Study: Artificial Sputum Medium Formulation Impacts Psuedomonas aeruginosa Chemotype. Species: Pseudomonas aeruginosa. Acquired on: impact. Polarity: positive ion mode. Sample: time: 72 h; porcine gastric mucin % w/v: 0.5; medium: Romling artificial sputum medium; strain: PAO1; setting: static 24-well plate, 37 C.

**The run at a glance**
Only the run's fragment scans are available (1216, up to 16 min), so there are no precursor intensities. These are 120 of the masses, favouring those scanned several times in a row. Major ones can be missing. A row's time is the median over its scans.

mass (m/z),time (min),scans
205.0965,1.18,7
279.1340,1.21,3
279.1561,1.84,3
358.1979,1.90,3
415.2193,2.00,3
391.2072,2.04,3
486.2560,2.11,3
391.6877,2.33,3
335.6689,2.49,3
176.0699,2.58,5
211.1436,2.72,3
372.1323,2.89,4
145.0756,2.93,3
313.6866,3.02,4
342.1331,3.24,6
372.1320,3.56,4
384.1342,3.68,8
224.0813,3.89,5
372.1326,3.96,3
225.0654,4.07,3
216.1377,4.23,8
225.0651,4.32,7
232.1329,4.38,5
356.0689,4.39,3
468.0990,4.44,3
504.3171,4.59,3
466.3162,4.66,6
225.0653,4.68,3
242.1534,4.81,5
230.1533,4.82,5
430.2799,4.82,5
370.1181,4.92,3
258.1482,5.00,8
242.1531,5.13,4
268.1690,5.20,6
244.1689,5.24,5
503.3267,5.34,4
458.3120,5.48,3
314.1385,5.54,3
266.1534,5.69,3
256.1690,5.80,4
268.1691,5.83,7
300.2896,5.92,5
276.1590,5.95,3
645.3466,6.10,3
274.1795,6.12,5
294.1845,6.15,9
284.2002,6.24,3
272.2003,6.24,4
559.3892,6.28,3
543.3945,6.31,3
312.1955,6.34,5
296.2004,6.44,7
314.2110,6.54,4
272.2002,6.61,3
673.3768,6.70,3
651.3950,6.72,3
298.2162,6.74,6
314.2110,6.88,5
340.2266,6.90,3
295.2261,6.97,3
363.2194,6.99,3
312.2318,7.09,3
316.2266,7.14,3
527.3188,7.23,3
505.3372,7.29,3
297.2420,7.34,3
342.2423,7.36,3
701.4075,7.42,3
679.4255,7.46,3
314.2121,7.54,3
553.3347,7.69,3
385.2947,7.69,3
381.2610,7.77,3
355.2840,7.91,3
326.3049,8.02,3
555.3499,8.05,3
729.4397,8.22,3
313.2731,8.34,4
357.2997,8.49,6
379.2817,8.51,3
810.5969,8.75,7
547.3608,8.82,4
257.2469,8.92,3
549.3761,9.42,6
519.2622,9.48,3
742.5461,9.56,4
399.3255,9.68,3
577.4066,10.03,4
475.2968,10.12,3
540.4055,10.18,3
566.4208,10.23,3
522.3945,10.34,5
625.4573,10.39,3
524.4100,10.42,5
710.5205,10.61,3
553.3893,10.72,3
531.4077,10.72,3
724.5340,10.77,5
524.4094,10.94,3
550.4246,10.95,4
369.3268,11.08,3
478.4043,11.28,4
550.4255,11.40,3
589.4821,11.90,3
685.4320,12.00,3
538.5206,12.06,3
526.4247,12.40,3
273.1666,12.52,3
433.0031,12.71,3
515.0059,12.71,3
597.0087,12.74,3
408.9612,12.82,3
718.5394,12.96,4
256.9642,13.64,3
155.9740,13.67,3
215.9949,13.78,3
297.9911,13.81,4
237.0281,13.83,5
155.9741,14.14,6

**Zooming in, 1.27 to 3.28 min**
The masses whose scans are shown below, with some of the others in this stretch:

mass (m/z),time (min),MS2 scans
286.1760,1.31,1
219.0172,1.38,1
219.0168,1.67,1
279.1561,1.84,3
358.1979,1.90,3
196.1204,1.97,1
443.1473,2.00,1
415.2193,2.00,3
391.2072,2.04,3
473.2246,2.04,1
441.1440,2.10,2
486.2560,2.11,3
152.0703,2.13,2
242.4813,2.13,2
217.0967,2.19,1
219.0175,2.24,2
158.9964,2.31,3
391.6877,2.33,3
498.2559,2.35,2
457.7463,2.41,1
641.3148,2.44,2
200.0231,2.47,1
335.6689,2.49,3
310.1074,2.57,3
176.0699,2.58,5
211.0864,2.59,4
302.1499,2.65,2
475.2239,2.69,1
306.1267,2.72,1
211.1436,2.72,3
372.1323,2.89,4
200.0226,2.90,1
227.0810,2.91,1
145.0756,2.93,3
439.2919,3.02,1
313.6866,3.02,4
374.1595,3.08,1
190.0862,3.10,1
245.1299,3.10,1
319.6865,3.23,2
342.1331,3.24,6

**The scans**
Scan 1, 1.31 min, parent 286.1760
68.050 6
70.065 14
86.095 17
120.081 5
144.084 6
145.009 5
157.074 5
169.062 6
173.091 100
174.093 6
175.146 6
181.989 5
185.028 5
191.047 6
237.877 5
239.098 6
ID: Likely formula C13H23N3O4 ([M+H]+, ion C13H24N3O4+). A better scan would help confirm this. Confidence 0.83.
Peaks: m/z 173.091 C7H13N2O3+ (C6H11NO lost); m/z 120.081 C8H10N+ (C5H14N2O4 lost); m/z 86.095 C5H12N+; m/z 70.065 C4H8N+; m/z 68.050 C4H6N+
Structure candidates for C13H23N3O4 [M+H]+, most likely first: 11% Ile-Pro-Gly, CCC(C)C(N)C(=O)N1CCCC1C(=O)NCC(=O)O; 10% Leu-Pro-Gly, CC(C)CC(N)C(=O)N1CCCC1C(=O)NCC(=O)O; 10% CC(C)CC(N)C(=O)NCC(=O)N1CCCC1C(=O)O; 10% Ile-Gly-Pro, CCC(C)C(N)C(=O)NCC(=O)N1CCCC1C(=O)O; 59% not listed

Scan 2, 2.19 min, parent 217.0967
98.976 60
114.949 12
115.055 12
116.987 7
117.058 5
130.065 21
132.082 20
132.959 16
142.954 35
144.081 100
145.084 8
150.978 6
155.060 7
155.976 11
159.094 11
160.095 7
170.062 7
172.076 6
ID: Likely formula C12H12N2O2 ([M+H]+, ion C12H13N2O2+).

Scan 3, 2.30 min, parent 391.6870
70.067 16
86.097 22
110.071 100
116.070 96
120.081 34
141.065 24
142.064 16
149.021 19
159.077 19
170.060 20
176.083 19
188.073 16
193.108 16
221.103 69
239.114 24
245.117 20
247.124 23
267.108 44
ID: By mass alone: 141.065 C6H9N2O2+, 120.081 C8H10N+, 116.070 C5H10NO2+, 110.071 C5H8N3+, 86.097 C5H12N+. Commonly read as 120.081 (phenylalanine immonium), 110.071 (histidine immonium), 86.097 (leucine or isoleucine immonium), though other structures fit.

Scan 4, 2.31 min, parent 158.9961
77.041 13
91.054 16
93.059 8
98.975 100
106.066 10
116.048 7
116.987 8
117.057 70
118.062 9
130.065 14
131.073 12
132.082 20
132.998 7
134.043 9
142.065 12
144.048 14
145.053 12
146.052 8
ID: Probably not a sample metabolite as such: iron adduct ion, FeC2H7N4O+. A better scan would help confirm this. Confidence 0.78.

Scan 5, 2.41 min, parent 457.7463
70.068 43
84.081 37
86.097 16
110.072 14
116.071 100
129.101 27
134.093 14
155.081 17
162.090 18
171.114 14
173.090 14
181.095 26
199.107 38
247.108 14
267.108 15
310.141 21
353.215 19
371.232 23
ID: By mass alone: 116.071 C5H10NO2+, 86.097 C5H12N+, 84.081 C5H10N+. Commonly read as 86.097 (leucine or isoleucine immonium), 84.081 (lysine or pipecolate immonium), though other structures fit.

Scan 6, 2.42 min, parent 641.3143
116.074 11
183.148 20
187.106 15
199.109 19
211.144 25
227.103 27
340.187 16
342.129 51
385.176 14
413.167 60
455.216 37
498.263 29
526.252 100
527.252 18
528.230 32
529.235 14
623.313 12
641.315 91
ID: Likely formula C28H44N6O11 ([M+H]+, ion C28H45N6O11+). Confidence 0.76.
Peaks: m/z 641.315 C28H45N6O11+ precursor; m/z 528.230 C22H34N5O10+ (C6H11NO lost); m/z 526.252 C23H36N5O9+ (C5H9NO2 lost); m/z 498.263 C20H40N3O11+ (C8H5N3 lost); m/z 455.216 C25H31N2O6+; m/z 413.167 C17H25N4O8+; m/z 385.176 C21H25N2O5+; m/z 340.187 C16H26N3O5+; m/z 211.144 C11H19N2O2+; m/z 199.109 C9H15N2O3+
Structure candidates for C28H44N6O11 [M+H]+, most likely first: 12% CCC(C)C(N)C(=O)N1CCCC1C(=O)NC(CCC(=O)O)C(=O)NC(CC(=O)O)C(=O)NC(C)C(=O)N1CCCC1C(=O)O (in silico); 88% not listed

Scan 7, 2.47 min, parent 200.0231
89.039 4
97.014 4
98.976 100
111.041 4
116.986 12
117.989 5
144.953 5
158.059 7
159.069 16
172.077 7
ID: Reads as inorganic or metal-containing ion. Confidence 0.80.

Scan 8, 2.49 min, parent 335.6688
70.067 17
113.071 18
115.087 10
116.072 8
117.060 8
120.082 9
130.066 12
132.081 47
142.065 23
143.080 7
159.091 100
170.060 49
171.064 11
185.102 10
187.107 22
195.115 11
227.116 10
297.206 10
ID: By mass alone: 132.081 C9H10N+, 115.087 C5H11N2O+, 113.071 C5H9N2O+.

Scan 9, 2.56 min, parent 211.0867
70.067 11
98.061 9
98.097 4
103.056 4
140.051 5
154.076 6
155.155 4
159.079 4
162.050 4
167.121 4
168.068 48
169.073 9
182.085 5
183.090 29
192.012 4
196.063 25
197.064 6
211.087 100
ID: Likely formula C13H10N2O ([M+H]+, ion C13H11N2O+).

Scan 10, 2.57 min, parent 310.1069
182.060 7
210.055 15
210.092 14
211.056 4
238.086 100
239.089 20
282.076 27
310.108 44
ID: Ion formula probably C18H16NO4+. Confidence 0.58.
Peaks: m/z 310.108 C18H16NO4+ precursor; m/z 282.076 C16H12NO4+ (C2H4 lost); m/z 238.086 C15H12NO2+ (C3H4O2 lost); m/z 210.092 C14H12NO+ (C4H4O3 lost); m/z 210.055 C13H8NO2+ (C5H8O2 lost); m/z 182.060 C12H8NO+ (C6H8O3 lost)

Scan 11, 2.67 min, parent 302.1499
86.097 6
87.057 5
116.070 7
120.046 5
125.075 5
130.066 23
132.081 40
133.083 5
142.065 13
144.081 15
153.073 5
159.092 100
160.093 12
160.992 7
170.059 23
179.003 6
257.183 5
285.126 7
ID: Likely trp-pro, NC(Cc1c[nH]c2ccccc12)C(=O)N1CCCC1C(=O)O or a close isomer (C16H19N3O3, [M+H]+). Confidence 0.81. Likely class: Carboxylic acids and derivatives.
Peaks: m/z 170.059 C11H8NO+ (C5H12N2O2 lost); m/z 159.092 C10H11N2+ (C6H9NO3 lost); m/z 144.081 C10H10N+ (C6H10N2O3 lost); m/z 142.065 C10H8N+ (C6H12N2O3 lost); m/z 132.081 C9H10N+ (C7H10N2O3 lost); m/z 116.070 C5H10NO2+ (C11H10N2O lost); m/z 86.097 C5H12N+

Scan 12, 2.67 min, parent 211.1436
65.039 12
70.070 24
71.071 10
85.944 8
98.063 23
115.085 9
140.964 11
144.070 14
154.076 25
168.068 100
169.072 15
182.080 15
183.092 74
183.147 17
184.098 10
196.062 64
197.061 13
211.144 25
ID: Ion formula probably C11H19N2O2+. Some main peaks are unassigned, so the spectrum may be mixed.

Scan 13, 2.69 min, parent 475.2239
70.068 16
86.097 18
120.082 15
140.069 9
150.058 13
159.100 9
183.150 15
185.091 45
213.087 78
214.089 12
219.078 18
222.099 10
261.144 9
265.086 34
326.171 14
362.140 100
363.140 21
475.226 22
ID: Likely formula C20H34N4O7S ([M+H]+, ion C20H35N4O7S+). Confidence 0.84.
Peaks: m/z 475.226 C20H35N4O7S+ precursor; m/z 326.171 C15H24N3O5+ (C5H11NO2S lost); m/z 261.144 C11H21N2O5+; m/z 222.099 C11H14N2O3+•; m/z 213.087 C9H13N2O4+; m/z 185.091 C8H13N2O3+; m/z 183.150 C10H19N2O+; m/z 150.058 C5H12NO2S+; m/z 86.097 C5H12N+
Structure candidates for C20H34N4O7S [M+H]+, most likely first: 8% CCC(C)C(N)C(=O)N1CCCC1C(=O)NC(CC(=O)O)C(=O)NC(CCSC)C(=O)O (in silico); 3% CSCCC(NC(=O)C(CC(=O)O)NC(=O)C1CCCN1C(=O)C(N)CC(C)C)C(=O)O (in silico); 89% not listed

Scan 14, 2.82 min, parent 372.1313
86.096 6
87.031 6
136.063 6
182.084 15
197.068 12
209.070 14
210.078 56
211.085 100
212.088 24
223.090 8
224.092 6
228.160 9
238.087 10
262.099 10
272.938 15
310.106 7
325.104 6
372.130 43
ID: Ion formula probably C20H17F3N3O+. A better scan would help confirm this.

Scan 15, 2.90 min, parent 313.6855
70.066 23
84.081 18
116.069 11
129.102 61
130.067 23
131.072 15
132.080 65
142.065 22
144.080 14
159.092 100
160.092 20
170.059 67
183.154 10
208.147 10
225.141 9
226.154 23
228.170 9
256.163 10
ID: By mass alone: 84.081 C5H10N+, 70.066 C4H8N+. Commonly read as 84.081 (lysine or pipecolate immonium), 70.066 (proline immonium), though other structures fit.

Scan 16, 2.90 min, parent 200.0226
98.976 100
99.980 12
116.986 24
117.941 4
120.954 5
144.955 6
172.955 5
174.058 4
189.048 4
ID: Reads as inorganic or metal-containing ion. Confidence 0.80.

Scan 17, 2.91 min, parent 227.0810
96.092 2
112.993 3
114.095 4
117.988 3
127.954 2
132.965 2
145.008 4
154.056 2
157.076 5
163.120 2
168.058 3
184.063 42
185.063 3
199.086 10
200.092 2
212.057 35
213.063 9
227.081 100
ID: Likely formula C13H10N2O2 ([M+H]+, ion C13H11N2O2+). A better scan would help confirm this. Confidence 0.76.
Peaks: m/z 227.081 C13H11N2O2+ precursor; m/z 212.057 C12H8N2O2+•; m/z 199.086 C12H11N2O+ (CO lost); m/z 184.063 C11H8N2O+•; m/z 157.076 C10H9N2+ (C3H2O2 lost)
Structure candidates for C13H10N2O2 [M+H]+, most likely first: 9% C[n+]1c2cc(O)ccc2nc2c([O-])cccc21 (in silico); 3% 6-Methoxyphenazin-1-ol, COc1cccc2nc3c(O)cccc3nc12; 88% not listed

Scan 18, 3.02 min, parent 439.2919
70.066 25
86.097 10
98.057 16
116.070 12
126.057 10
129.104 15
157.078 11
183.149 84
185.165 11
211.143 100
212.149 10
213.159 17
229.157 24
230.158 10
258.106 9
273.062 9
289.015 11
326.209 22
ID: Likely formula C22H38N4O5 ([M+H]+, ion C22H39N4O5+). Confidence 0.88. Likely class: Polypeptides. A better scan would help confirm this.
Peaks: m/z 229.157 C14H19N3+•; m/z 213.159 C11H21N2O2+; m/z 211.143 C11H19N2O2+; m/z 185.165 C10H21N2O+; m/z 183.149 C10H19N2O+; m/z 116.070 C5H10NO2+; m/z 86.097 C5H12N+
Structure candidates for C22H38N4O5 [M+H]+, most likely first: 6% CCC(C)C(N)C(=O)N1CCCC1C(=O)NC(CC(C)C)C(=O)N1CCCC1C(=O)O (in silico); 5% CC(C)CC(N)C(=O)N1CCCC1C(=O)NC(CC(C)C)C(=O)N1CCCC1C(=O)O (in silico); 3% CCC(C)C(NC(=O)C1CCCN1C(=O)C(N)CC(C)C)C(=O)N1CCCC1C(=O)O (in silico); 86% not listed

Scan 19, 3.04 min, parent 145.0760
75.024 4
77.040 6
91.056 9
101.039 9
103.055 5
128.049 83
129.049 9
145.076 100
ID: Likely formula C9H8N2 ([M+H]+, ion C9H9N2+). A better scan would help confirm this. Confidence 0.92.
Peaks: m/z 145.076 C9H9N2+ precursor; m/z 128.049 C9H6N+ (NH3 lost); m/z 101.039 C8H5+ (CH4N2 lost)
Structure candidates for C9H8N2 [M+H]+, most likely first: 12% 2-aminoquinoline, Nc1ccc2ccccc2n1; 5% isoquinolin-1-amine, Nc1nccc2ccccc12; 83% not listed

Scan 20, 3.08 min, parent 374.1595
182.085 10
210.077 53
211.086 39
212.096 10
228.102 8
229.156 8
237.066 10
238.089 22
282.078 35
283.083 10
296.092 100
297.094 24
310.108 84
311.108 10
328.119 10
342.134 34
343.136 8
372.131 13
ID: Ion formula probably C20H24NO6+. Confidence 0.74.
Peaks: m/z 342.134 C19H20NO5+ (CH4O lost); m/z 328.119 C18H18NO5+ (C2H6O lost); m/z 310.108 C18H16NO4+; m/z 296.092 C17H14NO4+; m/z 228.102 C14H14NO2+ (C6H10O4 lost)

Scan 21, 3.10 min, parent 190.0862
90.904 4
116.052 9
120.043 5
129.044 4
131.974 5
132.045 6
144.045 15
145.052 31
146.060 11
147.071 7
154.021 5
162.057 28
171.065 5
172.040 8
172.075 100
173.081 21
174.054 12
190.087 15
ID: Likely formula C11H11NO2 ([M+H]+, ion C11H12NO2+). A better scan would help confirm this. Confidence 0.89.
Peaks: m/z 190.087 C11H12NO2+ precursor; m/z 174.054 C10H8NO2+ (CH4 lost); m/z 172.075 C11H10NO+ (H2O lost); m/z 146.060 C9H8NO+ (C2H4O lost); m/z 145.052 C9H7NO+•; m/z 144.045 C9H6NO+ (C2H6O lost); m/z 132.045 C8H6NO+ (C3H6O lost)

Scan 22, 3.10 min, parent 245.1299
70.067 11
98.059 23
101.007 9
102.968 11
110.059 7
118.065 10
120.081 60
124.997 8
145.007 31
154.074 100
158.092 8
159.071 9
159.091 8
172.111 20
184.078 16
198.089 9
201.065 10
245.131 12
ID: By mass alone: 120.081 C8H10N+, 118.065 C8H8N+. Commonly read as 120.081 (phenylalanine immonium), though other structures fit.

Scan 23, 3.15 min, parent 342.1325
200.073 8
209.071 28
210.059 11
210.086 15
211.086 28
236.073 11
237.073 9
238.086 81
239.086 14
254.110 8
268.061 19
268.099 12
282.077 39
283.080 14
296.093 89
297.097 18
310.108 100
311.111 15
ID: Ion formula probably C19H20NO5+. A better scan would help confirm this. Confidence 0.83.
Peaks: m/z 310.108 C18H16NO4+ (CH4O lost); m/z 296.093 C17H14NO4+ (C2H6O lost); m/z 282.077 C16H12NO4+ (C3H8O lost); m/z 268.061 C15H10NO4+ (C4H10O lost); m/z 238.086 C15H12NO2+ (C4H8O3 lost)
Structure candidates for C19H21NO6 [M+H-H2O]+, most likely first: 17% Oxodipine, CCOC(=O)C1=C(C)NC(C)=C(C(=O)OC)C1c1cccc2c1OCO2; 83% not listed

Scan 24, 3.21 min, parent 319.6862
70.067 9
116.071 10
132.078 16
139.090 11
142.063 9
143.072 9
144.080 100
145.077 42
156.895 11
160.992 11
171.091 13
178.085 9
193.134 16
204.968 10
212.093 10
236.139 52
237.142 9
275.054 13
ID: By mass alone: 116.071 C5H10NO2+.

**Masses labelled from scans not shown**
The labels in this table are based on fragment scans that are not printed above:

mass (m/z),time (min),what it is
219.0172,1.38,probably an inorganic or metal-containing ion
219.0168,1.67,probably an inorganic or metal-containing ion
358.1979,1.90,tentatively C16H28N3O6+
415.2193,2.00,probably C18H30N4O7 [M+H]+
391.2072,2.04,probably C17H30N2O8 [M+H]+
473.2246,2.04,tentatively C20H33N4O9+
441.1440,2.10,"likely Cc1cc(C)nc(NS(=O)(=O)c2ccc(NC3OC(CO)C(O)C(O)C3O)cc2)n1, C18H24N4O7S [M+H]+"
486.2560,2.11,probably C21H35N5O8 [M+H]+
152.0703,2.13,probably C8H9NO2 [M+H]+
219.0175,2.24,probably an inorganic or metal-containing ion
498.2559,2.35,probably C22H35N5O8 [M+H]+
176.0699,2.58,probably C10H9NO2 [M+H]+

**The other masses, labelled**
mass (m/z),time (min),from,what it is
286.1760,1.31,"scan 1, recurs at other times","probably C13H23N3O4 [M+H]+ (perhaps background, or a peak's tail)"
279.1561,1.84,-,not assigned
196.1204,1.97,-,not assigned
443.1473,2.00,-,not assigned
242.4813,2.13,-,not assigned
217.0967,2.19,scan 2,probably C12H12N2O2 [M+H]+
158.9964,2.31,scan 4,probably an iron adduct ion
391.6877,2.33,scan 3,not assigned
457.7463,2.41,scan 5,not assigned
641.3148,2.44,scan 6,probably C28H44N6O11 [M+H]+
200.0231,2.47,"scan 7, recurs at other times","probably an inorganic or metal-containing ion (perhaps background, or a peak's tail)"
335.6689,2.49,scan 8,not assigned
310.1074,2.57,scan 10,tentatively C18H16NO4+
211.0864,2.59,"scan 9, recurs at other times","probably C13H10N2O [M+H]+ (perhaps background, or a peak's tail)"
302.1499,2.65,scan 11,"likely trp-pro or an isomer, C16H19N3O3 [M+H]+"
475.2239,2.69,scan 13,probably C20H34N4O7S [M+H]+
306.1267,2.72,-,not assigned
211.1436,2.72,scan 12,tentatively C11H19N2O2+ (the spectrum may be mixed)
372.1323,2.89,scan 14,tentatively C20H17F3N3O+
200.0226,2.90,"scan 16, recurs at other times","probably an inorganic or metal-containing ion (perhaps background, or a peak's tail)"
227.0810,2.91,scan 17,probably C13H10N2O2 [M+H]+
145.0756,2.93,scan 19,probably C9H8N2 [M+H]+
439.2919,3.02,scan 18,probably C22H38N4O5 [M+H]+
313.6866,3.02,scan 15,not assigned
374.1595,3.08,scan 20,tentatively C20H24NO6+
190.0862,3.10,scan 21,probably C11H11NO2 [M+H]+
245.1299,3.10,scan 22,not assigned
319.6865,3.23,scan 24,not assigned
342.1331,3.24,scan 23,tentatively C19H20NO5+